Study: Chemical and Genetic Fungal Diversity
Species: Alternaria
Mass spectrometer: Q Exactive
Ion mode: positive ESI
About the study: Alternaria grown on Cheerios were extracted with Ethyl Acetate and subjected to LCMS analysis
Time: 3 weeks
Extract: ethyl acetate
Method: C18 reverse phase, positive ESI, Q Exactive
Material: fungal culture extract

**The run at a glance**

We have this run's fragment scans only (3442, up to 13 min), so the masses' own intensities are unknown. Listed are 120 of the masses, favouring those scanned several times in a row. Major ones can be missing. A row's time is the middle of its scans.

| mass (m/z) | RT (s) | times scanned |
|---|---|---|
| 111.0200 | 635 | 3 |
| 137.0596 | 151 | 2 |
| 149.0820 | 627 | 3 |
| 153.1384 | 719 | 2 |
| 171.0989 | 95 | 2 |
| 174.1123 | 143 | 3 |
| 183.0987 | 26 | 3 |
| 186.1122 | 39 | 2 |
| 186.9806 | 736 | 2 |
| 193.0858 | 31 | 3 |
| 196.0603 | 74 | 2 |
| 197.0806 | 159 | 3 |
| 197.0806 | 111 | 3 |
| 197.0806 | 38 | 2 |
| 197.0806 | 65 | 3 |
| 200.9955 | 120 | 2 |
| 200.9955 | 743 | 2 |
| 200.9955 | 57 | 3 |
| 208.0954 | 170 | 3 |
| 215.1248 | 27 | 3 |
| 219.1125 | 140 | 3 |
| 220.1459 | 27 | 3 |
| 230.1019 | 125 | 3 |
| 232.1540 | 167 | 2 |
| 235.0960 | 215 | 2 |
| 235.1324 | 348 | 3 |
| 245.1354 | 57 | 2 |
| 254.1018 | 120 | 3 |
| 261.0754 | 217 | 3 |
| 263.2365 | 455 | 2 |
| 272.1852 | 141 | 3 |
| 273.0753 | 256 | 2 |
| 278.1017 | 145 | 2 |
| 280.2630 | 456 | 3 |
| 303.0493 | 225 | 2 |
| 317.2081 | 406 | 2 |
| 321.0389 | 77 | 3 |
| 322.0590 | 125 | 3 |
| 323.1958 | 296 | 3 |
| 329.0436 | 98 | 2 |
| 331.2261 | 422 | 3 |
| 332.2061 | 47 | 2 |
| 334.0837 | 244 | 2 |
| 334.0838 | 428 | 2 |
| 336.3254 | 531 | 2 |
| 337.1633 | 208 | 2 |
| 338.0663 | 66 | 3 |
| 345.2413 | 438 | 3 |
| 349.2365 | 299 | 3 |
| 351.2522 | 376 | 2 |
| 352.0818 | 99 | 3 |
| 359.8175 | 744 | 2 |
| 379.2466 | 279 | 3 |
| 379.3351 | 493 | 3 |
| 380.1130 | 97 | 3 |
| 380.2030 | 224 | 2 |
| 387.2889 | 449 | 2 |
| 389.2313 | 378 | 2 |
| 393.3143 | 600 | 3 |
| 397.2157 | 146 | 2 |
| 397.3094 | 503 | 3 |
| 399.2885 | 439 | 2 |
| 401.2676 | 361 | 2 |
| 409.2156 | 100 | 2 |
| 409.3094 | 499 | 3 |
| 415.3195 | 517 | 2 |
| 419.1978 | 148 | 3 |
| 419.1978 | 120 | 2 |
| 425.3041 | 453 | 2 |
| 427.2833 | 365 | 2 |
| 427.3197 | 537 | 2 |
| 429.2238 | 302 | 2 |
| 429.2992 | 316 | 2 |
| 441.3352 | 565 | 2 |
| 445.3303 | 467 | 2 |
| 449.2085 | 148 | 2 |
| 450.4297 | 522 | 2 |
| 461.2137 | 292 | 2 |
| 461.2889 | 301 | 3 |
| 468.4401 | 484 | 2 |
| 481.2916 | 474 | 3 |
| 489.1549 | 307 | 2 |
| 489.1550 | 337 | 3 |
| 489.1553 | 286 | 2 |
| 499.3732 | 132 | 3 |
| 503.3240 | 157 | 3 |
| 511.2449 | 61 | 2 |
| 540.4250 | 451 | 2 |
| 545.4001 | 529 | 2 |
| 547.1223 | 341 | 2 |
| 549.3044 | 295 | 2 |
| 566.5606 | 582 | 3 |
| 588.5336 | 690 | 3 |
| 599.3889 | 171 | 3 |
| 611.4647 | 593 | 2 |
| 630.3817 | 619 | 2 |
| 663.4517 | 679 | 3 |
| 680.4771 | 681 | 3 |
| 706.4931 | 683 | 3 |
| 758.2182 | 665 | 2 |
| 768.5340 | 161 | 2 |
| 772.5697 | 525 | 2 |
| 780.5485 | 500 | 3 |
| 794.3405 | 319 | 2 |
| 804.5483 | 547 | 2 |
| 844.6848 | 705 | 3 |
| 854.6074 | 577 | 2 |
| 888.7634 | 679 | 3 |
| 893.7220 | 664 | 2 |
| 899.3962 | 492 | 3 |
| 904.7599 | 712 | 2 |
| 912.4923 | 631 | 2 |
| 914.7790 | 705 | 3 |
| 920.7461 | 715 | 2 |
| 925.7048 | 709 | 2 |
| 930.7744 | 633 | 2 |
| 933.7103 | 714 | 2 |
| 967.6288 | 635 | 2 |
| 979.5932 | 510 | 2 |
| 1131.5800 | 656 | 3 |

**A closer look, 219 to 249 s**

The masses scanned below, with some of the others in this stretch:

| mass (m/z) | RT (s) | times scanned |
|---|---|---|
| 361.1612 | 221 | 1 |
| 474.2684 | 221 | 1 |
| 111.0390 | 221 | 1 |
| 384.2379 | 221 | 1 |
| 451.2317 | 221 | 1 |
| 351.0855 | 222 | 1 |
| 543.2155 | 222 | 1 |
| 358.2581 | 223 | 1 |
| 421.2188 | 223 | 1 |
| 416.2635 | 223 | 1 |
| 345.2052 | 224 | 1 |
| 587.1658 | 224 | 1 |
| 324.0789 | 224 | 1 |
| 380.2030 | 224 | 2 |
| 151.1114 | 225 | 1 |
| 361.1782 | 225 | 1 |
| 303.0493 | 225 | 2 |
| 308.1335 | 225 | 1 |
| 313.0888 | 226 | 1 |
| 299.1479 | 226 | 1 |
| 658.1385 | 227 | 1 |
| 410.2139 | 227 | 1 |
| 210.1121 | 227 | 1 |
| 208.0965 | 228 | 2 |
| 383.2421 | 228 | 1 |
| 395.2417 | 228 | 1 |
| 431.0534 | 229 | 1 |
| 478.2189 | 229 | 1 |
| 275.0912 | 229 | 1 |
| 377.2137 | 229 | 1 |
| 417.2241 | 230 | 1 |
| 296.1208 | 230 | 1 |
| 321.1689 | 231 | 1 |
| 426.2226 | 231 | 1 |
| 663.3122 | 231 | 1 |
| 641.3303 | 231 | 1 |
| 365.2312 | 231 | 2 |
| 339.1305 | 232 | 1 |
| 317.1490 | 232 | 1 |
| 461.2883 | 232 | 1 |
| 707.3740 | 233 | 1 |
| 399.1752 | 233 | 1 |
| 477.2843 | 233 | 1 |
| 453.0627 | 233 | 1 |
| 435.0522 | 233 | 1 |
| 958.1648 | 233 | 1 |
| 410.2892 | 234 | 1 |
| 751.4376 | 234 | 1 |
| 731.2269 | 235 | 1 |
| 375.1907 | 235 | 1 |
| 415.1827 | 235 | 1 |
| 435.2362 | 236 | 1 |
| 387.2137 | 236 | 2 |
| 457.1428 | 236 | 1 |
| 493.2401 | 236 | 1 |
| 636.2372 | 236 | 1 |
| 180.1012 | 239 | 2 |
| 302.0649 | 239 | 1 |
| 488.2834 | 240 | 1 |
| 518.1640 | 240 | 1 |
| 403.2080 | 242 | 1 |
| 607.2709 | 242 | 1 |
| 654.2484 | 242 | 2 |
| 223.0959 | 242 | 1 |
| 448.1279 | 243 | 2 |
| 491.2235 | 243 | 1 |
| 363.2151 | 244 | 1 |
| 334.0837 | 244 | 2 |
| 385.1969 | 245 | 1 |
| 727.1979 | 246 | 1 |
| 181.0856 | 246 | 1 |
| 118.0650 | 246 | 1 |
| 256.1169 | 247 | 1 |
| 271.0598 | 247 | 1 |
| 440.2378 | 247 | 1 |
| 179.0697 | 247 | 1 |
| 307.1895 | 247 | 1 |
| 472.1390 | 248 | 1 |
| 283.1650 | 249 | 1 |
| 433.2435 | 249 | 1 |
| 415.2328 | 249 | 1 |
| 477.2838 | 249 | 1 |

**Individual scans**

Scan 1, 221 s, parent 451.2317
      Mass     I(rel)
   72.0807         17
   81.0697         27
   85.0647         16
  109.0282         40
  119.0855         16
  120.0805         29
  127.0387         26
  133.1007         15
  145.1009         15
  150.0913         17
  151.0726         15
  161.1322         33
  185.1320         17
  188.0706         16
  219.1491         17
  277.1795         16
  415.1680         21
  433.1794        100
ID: Low-mass fragments fit 161.1322 C12H17+, 150.0913 C9H12NO+, 145.1009 C11H13+, 133.1007 C10H13+, 127.0387 C6H7O3+, 120.0805 C8H10N+, 119.0855 C9H11+, 109.0282 C6H5O2+, 85.0647 C5H9O+, 81.0697 C6H9+, 72.0807 C4H10N+. Commonly read as 120.0805 (phenylalanine immonium), though other structures fit. Formula: undetermined. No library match.

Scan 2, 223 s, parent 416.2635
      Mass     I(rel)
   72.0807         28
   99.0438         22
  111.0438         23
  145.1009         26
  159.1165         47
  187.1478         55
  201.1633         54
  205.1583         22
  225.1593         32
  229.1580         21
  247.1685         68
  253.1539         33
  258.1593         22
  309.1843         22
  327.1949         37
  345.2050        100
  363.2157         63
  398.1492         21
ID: Ion formula C21H38NO7+; adduct and structure open. (p = 0.93).
Fragment ions: 363.2157 = C21H31O5+ (loss of 2 H2O + NH3); 345.2050 = C21H29O4+; 327.1949 = C21H27O3+; 205.1583 = C14H21O+; 201.1633 = C15H21+; 187.1478 = C14H19+; 159.1165 = C12H15+; 145.1009 = C11H13+; 111.0438 = C6H7O2+; 99.0438 = C5H7O2+

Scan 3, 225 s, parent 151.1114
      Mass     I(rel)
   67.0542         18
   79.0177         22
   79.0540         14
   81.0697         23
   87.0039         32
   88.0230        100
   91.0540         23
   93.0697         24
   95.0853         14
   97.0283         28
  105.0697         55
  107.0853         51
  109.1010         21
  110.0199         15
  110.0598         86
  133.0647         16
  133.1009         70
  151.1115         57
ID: Ion formula C10H15O+; adduct and structure open. (p = 1.00).
Fragment ions: 151.1115 = C10H15O+ precursor; 133.1009 = C10H13+ (loss of H2O); 109.1010 = C8H13+ (loss of C2H2O); 107.0853 = C8H11+ (loss of C2H4O); 105.0697 = C8H9+ (loss of C2H6O); 95.0853 = C7H11+ (loss of C3H4O); 93.0697 = C7H9+ (loss of C3H6O); 91.0540 = C7H7+ (loss of C3H8O); 81.0697 = C6H9+ (loss of C4H6O); 79.0540 = C6H7+ (loss of C4H8O); 79.0177 = C5H3O+ (loss of C5H12); 67.0542 = C5H7+ (loss of C5H8O)

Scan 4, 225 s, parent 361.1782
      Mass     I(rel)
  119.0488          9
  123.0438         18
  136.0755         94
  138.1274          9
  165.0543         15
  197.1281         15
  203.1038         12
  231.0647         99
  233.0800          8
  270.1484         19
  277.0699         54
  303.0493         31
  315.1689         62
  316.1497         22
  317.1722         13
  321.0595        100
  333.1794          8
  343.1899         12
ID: Low-mass fragments fit 138.1274 C9H16N+, 136.0755 C8H10NO+, 123.0438 C7H7O2+. Commonly read as 136.0755 (tyrosine immonium), though other structures fit. Formula: undetermined. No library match.

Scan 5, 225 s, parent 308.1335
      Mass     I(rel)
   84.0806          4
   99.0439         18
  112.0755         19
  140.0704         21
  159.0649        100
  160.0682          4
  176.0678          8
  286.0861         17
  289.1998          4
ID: Ion formula C12H22NO8+; adduct and structure open. (p = 0.97).
Fragment ions: 159.0649 = C7H11O4+; 99.0439 = C5H7O2+

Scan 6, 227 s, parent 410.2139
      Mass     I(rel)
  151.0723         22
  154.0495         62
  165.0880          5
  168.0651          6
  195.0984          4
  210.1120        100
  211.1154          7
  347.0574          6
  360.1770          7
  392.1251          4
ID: Low-mass fragments fit 168.0651 C8H10NO3+, 154.0495 C7H8NO3+. Formula: undetermined. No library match.

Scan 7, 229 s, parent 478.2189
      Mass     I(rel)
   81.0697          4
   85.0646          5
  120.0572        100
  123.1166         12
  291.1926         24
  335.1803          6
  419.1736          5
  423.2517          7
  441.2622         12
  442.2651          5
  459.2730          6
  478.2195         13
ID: Best ion formula, uncertain: C24H28N7O4+. (p = 0.58).
Structure candidates for C24H27N7O4 [M+H]+, most likely first: CN(C)C(=O)c1nccc(Nc2c(NC(c3nn(C)cc3C#N)C3(C)CCCC3)c(=O)c2=O)c1O, p=0.18; none of these, p=0.82
Fragment ions: 478.2195 = C24H28N7O4+ precursor; 291.1926 = C14H23N6O+; 123.1166 = C9H15+; 120.0572 = C8H8O+•; 85.0646 = C5H9O+; 81.0697 = C6H9+

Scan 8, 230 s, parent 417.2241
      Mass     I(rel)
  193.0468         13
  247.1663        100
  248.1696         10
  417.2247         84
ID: Likely formula C22H34O6 ([M+Na]+, ion C22H34NaO6+). (p = 0.96). Likely class: Prenol lipids.
Structure candidates for C22H34O6 [M+Na]+, most likely first: Guignardone W, COC1CC(O)C2=C(CC3C(C(C)=CCC(O)C(C)(C)O)CCC3(C)O2)C1=O, p=0.44; none of these, p=0.56
Fragment ions: 417.2247 = C22H34NaO6+ precursor; 247.1663 = C14H24NaO2+; 193.0468 = C8H10NaO4+

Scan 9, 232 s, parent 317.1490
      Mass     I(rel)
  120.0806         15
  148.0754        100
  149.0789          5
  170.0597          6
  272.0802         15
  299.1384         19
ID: Best ion formula, uncertain: C17H21N2O4+. (p = 0.81).
Fragment ions: 299.1384 = C17H19N2O3+ (loss of H2O); 170.0597 = C11H8NO+; 148.0754 = C9H10NO+; 120.0806 = C8H10N+

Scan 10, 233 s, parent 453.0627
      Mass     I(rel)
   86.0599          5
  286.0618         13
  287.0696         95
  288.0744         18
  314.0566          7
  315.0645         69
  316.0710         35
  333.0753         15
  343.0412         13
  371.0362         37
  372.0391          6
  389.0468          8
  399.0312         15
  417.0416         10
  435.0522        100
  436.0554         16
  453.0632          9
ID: Likely formula C23H16O8S ([M+H]+, ion C23H17O8S+). (p = 0.78).
Fragment ions: 453.0632 = C23H17O8S+ precursor; 435.0522 = C23H15O7S+ (loss of H2O); 417.0416 = C23H13O6S+ (loss of 2 H2O); 389.0468 = C22H13O5S+ (loss of CH2O2 + H2O); 343.0412 = C21H11O3S+; 333.0753 = C20H13O5+; 315.0645 = C20H11O4+; 287.0696 = C19H11O3+; 286.0618 = C19H10O3+•

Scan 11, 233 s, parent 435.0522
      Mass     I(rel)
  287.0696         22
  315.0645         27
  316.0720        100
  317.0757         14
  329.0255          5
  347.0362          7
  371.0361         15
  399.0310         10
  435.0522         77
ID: Comes out with scan 10, and the two masses fit one molecule, C23H16O8S, as [M+H]+ there and [M+H-H2O]+ here. So this ion is probably C23H15O7S+.
Fragment ions: 435.0522 = C23H15O7S+ precursor; 347.0362 = C20H11O4S+ (loss of C3H4O3); 316.0720 = C20H12O4+•; 315.0645 = C20H11O4+; 287.0696 = C19H11O3+

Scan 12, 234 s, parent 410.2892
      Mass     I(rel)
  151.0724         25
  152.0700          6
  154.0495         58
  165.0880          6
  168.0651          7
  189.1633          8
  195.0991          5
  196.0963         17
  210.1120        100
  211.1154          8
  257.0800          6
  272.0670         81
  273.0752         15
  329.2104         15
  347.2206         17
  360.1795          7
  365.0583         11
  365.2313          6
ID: Best ion formula, uncertain: C23H40NO5+. This scan alone may not settle the call. (p = 0.75).
Fragment ions: 365.2313 = C21H33O5+ (loss of C2H7N); 347.2206 = C21H31O4+; 329.2104 = C21H29O3+; 210.1120 = C11H16NO3+; 196.0963 = C10H14NO3+; 189.1633 = C14H21+; 168.0651 = C8H10NO3+; 154.0495 = C7H8NO3+; 152.0700 = C8H10NO2+

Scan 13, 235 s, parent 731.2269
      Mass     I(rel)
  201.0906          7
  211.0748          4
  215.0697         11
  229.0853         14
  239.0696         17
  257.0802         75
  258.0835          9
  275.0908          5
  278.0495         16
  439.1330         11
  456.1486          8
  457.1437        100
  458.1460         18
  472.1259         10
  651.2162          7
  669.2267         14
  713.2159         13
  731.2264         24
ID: Neutral losses: H2O to 713.2159. Candidate ion formulas, none certain: C34H39N2O16+ 0.41. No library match.

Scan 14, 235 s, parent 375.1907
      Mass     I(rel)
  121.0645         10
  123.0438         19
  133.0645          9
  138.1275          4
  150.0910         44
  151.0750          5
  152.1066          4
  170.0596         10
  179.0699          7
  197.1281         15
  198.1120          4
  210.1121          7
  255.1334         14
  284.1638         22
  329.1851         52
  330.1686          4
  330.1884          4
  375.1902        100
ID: Likely formula C20H26N2O5 ([M+H]+, ion C20H27N2O5+). (p = 0.85).
Fragment ions: 375.1902 = C20H27N2O5+ precursor; 330.1686 = C19H24NO4+ (loss of CH3NO); 329.1851 = C19H25N2O3+ (loss of CH2O2); 284.1638 = C18H22NO2+ (loss of C2H5NO3); 255.1334 = C12H19N2O4+; 210.1121 = C11H16NO3+; 198.1120 = C10H16NO3+; 197.1281 = C10H17N2O2+; 179.0699 = C10H11O3+; 170.0596 = C11H8NO+; 152.1066 = C9H14NO+; 151.0750 = C9H11O2+; 150.0910 = C9H12NO+; 138.1275 = C9H16N+; 133.0645 = C9H9O+; 123.0438 = C7H7O2+; 121.0645 = C8H9O+

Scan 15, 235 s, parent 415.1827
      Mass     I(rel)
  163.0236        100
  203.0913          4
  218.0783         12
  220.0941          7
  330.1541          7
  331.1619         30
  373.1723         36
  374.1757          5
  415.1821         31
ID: Best ion formula, uncertain: C20H28N2NaO6+. Another ion of the same compound would help confirm this. (p = 0.69).
Fragment ions: 415.1821 = C20H28N2NaO6+ precursor; 373.1723 = C18H26N2NaO5+ (loss of C2H2O); 331.1619 = C16H24N2NaO4+ (loss of C4H4O2); 220.0941 = C10H15NNaO3+; 218.0783 = C10H13NNaO3+; 203.0913 = C9H15O5+; 163.0236 = C5H7O6+

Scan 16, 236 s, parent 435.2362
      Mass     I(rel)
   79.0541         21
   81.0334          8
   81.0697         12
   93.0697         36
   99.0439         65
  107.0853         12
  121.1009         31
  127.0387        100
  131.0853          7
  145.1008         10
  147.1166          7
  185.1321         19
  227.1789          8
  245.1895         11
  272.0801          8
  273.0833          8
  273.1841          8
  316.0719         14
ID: Candidate ion formulas, none certain: C24H35O7+ 0.58. If right, neutral C24H34O7, [M+H]+. Under C24H35O7+: assigned product ions: 273.1841 C18H25O2+, 245.1895 C17H25O+, 227.1789 C17H23+, 185.1321 C14H17+, 147.1166 C11H15+, 145.1008 C11H13+, 131.0853 C10H11+, 127.0387 C6H7O3+, 121.1009 C9H13+, 107.0853 C8H11+, 99.0439 C5H7O2+, 93.0697 C7H9+, 81.0697 C6H9+, 81.0334 C5H5O+, 79.0541 C6H7+. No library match. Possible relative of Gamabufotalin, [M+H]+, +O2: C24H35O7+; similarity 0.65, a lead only.

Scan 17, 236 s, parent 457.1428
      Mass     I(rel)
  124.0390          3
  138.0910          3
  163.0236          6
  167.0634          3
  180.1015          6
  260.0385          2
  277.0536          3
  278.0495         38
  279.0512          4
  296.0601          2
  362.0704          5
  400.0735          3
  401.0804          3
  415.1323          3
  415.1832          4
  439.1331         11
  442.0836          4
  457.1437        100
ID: Neutral losses: H2O to 439.1331. Low-mass fragments fit 138.0910 C8H12NO+, 124.0390 C6H6NO2+. Formula: undetermined. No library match.

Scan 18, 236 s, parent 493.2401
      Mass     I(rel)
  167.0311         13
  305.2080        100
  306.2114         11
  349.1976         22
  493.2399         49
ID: Likely formula C24H38O9 ([M+Na]+, ion C24H38NaO9+). (p = 0.92).
Fragment ions: 493.2399 = C24H38NaO9+ precursor; 349.1976 = C18H30NaO5+; 305.2080 = C17H30NaO3+; 167.0311 = C6H8NaO4+

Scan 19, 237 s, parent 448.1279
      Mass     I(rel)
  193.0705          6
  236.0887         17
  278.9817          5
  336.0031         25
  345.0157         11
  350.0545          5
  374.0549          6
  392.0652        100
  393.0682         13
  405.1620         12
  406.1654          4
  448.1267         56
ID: Neutral losses: C4H8 to 392.0652. Candidate ion formulas, none certain: C18H28NO8P2+ 0.49. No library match.

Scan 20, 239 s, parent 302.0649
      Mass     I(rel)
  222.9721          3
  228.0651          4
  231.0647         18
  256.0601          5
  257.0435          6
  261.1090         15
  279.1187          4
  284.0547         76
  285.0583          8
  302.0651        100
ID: Likely formula C15H11NO6 ([M+H]+, ion C15H12NO6+). (p = 0.98).
Fragment ions: 302.0651 = C15H12NO6+ precursor; 284.0547 = C15H10NO5+ (loss of H2O); 257.0435 = C14H9O5+ (loss of CH3NO); 256.0601 = C14H10NO4+ (loss of CH2O2); 231.0647 = C13H11O4+ (loss of C2HNO2); 228.0651 = C13H10NO3+ (loss of C2H2O3)

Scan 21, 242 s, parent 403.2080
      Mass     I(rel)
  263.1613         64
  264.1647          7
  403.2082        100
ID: Likely formula C21H32O6 ([M+Na]+, ion C21H32NaO6+). (p = 0.85).
Structure candidates for C21H32O6 [M+Na]+, most likely first: Tricycloalterfurene C, CC(=CC1CC2(C)OC3=C(CC2O1)C(=O)CCC3O)CCC(O)C(C)(C)O, p=0.14; Tricycloalterfurene D, CC(=CC1CC2(C)OC3=C(CC2O1)C(=O)C(O)CC3)CCC(O)C(C)(C)O, p=0.13; CC1CC(=O)C2=C(O1)OC1(C)CCC3(O)C(C)(C)C(O)CC(O)C3(C)C1C2, p=0.06; none of these, p=0.67
Fragment ions: 403.2082 = C21H32NaO6+ precursor; 263.1613 = C14H24NaO3+

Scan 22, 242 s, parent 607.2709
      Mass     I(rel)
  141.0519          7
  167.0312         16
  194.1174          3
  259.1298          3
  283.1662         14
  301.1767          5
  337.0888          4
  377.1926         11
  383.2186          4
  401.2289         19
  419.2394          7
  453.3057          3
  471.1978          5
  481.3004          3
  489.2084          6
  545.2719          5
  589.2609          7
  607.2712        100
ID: Likely formula C29H44O12 ([M+Na]+, ion C29H44NaO12+). (p = 0.99).
Fragment ions: 607.2712 = C29H44NaO12+ precursor; 589.2609 = C29H42NaO11+ (loss of H2O); 545.2719 = C28H42NaO9+ (loss of CH2O3); 489.2084 = C24H34NaO9+; 471.1978 = C24H32NaO8+; 419.2394 = C22H36NaO6+; 401.2289 = C22H34NaO5+; 383.2186 = C22H32NaO4+; 377.1926 = C19H30NaO6+; 337.0888 = C14H18NaO8+; 301.1767 = C17H26NaO3+; 283.1662 = C17H24NaO2+; 259.1298 = C14H20NaO3+; 167.0312 = C6H8NaO4+; 141.0519 = C5H10NaO3+

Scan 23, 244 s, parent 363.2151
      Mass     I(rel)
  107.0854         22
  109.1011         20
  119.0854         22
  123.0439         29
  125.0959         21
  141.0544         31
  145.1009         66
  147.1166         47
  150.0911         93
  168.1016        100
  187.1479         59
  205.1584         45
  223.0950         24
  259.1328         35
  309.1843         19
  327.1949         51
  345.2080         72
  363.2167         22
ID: Ion formula C21H31O5+; adduct and structure open. (p = 1.00).
Fragment ions: 363.2167 = C21H31O5+ precursor; 327.1949 = C21H27O3+ (loss of 2 H2O); 309.1843 = C21H25O2+ (loss of 3 H2O); 259.1328 = C16H19O3+; 205.1584 = C14H21O+; 187.1479 = C14H19+; 147.1166 = C11H15+; 145.1009 = C11H13+; 141.0544 = C7H9O3+; 125.0959 = C8H13O+; 123.0439 = C7H7O2+; 119.0854 = C9H11+; 109.1011 = C8H13+; 107.0854 = C8H11+

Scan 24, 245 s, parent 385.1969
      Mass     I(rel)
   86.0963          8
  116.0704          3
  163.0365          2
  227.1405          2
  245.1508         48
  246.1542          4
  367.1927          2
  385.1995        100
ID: Low-mass fragments fit 116.0704 C5H10NO2+, 86.0963 C5H12N+. Commonly read as 86.0963 (leucine or isoleucine immonium), though other structures fit. Formula: undetermined. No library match.

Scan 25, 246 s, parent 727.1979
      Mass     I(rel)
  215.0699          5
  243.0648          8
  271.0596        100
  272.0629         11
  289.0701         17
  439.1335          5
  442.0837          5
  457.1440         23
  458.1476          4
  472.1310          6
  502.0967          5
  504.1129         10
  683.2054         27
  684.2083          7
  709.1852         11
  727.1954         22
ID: Candidate ion formulas, none certain: C34H35N2O16+ 0.58. If right, neutral C34H34N2O16, [M+H]+. Under C34H35N2O16+: fragment formulas: 709.1852 C34H33N2O15+, 683.2054 C33H35N2O14+, 504.1129 C23H22NO12+, 502.0967 C23H20NO12+, 289.0701 C15H13O6+, 271.0596 C15H11O5+, 243.0648 C14H11O4+, 215.0699 C13H11O3+. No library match.

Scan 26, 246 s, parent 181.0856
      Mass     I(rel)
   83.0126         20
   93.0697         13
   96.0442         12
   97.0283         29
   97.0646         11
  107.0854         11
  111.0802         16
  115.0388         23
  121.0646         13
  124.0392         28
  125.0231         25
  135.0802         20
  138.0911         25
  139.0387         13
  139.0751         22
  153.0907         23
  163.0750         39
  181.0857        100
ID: Neutral losses: H2O to 163.0750, CO to 153.0907, C2H2O to 139.0751, C4H8 to 125.0231. Low-mass fragments fit 139.0387 C7H7O3+, 135.0802 C9H11O+, 125.0231 C6H5O3+, 124.0392 C6H6NO2+, 121.0646 C8H9O+, 115.0388 C5H7O3+, 111.0802 C7H11O+, 107.0854 C8H11+, 97.0646 C6H9O+, 97.0283 C5H5O2+, 93.0697 C7H9+, 83.0126 C4H3O2+. Formula: undetermined. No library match.

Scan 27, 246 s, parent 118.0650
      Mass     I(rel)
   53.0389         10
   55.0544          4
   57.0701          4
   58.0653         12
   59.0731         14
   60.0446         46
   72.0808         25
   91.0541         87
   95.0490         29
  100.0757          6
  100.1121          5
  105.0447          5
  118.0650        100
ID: Ion formula C8H8N+; adduct and structure open.

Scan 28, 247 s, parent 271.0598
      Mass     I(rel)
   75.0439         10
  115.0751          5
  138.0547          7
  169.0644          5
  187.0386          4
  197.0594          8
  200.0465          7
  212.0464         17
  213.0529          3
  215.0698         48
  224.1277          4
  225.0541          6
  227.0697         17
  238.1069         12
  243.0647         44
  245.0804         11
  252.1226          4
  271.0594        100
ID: Ion formula C15H11O5+; adduct and structure open. (p = 1.00).
Fragment ions: 271.0594 = C15H11O5+ precursor; 243.0647 = C14H11O4+ (loss of CO); 227.0697 = C14H11O3+ (loss of CO2); 225.0541 = C14H9O3+ (loss of CH2O2); 215.0698 = C13H11O3+ (loss of C2O2); 212.0464 = C13H8O3+•; 200.0465 = C12H8O3+•; 197.0594 = C13H9O2+ (loss of C2H2O3); 187.0386 = C11H7O3+ (loss of C4H4O2); 169.0644 = C12H9O+

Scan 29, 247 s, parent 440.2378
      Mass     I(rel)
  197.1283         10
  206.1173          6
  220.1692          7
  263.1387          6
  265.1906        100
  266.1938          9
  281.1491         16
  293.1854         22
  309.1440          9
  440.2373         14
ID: Candidate ion formulas, none certain: C21H34N3O7+ 0.60. If right, neutral C21H33N3O7, [M+H]+. Under C21H34N3O7+: fragments: 309.1440 C15H21N2O5+, 293.1854 C16H25N2O3+, 281.1491 C14H21N2O4+, 265.1906 C15H25N2O2+, 263.1387 C14H19N2O3+, 220.1692 C14H22NO+, 206.1173 C12H16NO2+, 197.1283 C10H17N2O2+. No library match.

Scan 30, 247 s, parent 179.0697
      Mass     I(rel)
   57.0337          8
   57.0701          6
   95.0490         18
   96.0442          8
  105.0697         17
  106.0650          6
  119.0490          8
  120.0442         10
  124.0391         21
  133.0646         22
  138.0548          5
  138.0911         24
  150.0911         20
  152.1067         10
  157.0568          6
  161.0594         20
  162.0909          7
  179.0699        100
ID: Neutral losses: H2O to 161.0594, CH2O2 to 133.0646, C2H4O2 to 119.0490, C2H2O3 to 105.0697. Low-mass fragments fit 138.0548 C7H8NO2+, 124.0391 C6H6NO2+, 106.0650 C7H8N+, 105.0697 C8H9+, 95.0490 C6H7O+, 57.0701 C4H9+, 57.0337 C3H5O+. Formula: undetermined. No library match.

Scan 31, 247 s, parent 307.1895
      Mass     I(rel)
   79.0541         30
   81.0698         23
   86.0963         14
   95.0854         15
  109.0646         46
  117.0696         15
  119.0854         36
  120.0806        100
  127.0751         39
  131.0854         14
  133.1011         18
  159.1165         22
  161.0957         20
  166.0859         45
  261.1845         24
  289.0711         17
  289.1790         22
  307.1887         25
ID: Neutral losses: H2O to 289.1790, CH2O2 to 261.1845. Low-mass fragments fit 159.1165 C12H15+, 133.1011 C10H13+, 131.0854 C10H11+, 127.0751 C7H11O2+, 120.0806 C8H10N+, 119.0854 C9H11+, 117.0696 C9H9+, 109.0646 C7H9O+, 95.0854 C7H11+, 86.0963 C5H12N+, 81.0698 C6H9+, 79.0541 C6H7+. Commonly read as 120.0806 (phenylalanine immonium), though other structures fit. Formula: undetermined. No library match.

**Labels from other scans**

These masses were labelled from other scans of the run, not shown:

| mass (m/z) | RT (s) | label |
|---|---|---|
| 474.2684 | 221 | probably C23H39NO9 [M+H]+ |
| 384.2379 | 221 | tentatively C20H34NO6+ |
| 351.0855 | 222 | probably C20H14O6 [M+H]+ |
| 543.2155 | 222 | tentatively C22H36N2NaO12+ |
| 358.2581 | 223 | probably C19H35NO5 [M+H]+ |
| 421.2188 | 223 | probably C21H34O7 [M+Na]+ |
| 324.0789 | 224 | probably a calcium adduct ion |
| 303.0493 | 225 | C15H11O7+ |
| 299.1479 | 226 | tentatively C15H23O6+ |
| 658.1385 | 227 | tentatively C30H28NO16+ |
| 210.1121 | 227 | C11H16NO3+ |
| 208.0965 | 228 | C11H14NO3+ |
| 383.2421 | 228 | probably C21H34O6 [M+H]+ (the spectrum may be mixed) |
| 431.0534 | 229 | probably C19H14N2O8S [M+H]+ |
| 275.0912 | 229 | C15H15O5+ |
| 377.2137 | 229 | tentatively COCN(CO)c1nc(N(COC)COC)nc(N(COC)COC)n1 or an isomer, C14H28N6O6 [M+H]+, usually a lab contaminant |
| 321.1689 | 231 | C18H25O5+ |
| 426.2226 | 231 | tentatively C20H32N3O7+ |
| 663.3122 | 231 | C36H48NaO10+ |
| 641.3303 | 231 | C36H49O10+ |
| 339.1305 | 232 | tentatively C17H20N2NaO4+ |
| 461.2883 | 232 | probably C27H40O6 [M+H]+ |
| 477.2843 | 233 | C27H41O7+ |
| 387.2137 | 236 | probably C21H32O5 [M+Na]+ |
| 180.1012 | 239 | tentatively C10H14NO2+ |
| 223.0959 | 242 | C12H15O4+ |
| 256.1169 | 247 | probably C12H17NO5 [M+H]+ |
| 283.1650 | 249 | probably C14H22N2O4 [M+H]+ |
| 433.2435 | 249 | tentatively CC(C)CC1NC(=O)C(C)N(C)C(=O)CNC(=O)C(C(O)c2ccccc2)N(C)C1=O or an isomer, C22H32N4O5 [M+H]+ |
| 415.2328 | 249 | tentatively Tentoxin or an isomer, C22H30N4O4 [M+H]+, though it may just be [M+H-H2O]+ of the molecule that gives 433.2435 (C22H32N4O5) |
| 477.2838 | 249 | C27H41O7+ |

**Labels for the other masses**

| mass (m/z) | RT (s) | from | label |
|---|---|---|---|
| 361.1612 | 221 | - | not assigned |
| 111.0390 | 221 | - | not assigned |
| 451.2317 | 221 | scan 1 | not assigned |
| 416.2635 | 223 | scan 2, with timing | probably [M+NH4]+ of the molecule that gives 421.2188 (C21H34O7) |
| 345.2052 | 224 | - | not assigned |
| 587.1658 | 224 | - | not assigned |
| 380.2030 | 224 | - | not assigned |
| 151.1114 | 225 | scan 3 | C10H15O+ |
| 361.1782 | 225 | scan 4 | not assigned |
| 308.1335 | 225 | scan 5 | C12H22NO8+ |
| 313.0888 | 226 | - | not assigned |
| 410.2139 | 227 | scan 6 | not assigned |
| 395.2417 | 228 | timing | probably [M+H]+ of the molecule that gives 417.2241 (C22H34O6) |
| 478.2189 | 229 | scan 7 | tentatively C24H28N7O4+ |
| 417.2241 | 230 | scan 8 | probably C22H34O6 [M+Na]+ |
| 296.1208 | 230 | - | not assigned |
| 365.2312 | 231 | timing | probably [M+H-H2O]+ of the molecule that gives 383.2421 (C21H34O6) |
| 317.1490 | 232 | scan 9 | tentatively C17H21N2O4+ |
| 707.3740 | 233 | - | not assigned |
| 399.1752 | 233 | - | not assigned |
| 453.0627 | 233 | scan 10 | probably C23H16O8S [M+H]+ |
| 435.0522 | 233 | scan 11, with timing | probably [M+H-H2O]+ of the molecule that gives 453.0627 (C23H16O8S) |
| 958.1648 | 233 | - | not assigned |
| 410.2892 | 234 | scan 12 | tentatively C23H40NO5+ |
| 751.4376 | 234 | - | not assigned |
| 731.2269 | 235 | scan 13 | not assigned |
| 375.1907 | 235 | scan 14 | probably C20H26N2O5 [M+H]+ |
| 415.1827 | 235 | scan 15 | tentatively C20H28N2NaO6+ |
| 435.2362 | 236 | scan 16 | not assigned |
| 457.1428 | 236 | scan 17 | not assigned |
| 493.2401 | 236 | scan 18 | probably C24H38O9 [M+Na]+ |
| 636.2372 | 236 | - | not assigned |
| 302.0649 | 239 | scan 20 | probably C15H11NO6 [M+H]+ |
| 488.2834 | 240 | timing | probably [M+NH4]+ of the molecule that gives 493.2401 (C24H38O9) |
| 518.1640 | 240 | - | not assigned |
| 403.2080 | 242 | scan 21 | probably C21H32O6 [M+Na]+ |
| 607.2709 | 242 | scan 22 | probably C29H44O12 [M+Na]+ |
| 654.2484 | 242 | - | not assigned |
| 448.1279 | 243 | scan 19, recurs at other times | not assigned (perhaps background, or a peak's tail) |
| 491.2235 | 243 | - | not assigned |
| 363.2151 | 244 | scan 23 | C21H31O5+ |
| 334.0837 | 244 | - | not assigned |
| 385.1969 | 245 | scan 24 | not assigned |
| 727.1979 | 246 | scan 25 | not assigned |
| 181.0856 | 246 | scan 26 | not assigned |
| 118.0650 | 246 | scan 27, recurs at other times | probably C8H8N+ (perhaps background, or a peak's tail) |
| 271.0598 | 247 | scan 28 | C15H11O5+ |
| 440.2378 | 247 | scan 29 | not assigned |
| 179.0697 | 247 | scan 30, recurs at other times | not assigned (perhaps background, or a peak's tail) |
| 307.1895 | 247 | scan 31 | not assigned |
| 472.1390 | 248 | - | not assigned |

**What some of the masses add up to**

- At 223 s, 2 masses probably come from one molecule, C21H34O7: 421.2188 [M+Na]+ and 416.2635 [M+NH4]+.
- At 228 s, 2 masses probably come from one molecule, C21H34O6: 383.2421 [M+H]+ and 365.2312 [M+H-H2O]+.
- At 230 s, 2 masses probably come from one molecule, C22H34O6: 417.2241 [M+Na]+ and 395.2417 [M+H]+.
- At 233 s, 2 masses probably come from one molecule, C23H16O8S: 453.0627 [M+H]+ and 435.0522 [M+H-H2O]+.
- At 236 s, 2 masses probably come from one molecule, C24H38O9: 493.2401 [M+Na]+ and 488.2834 [M+NH4]+.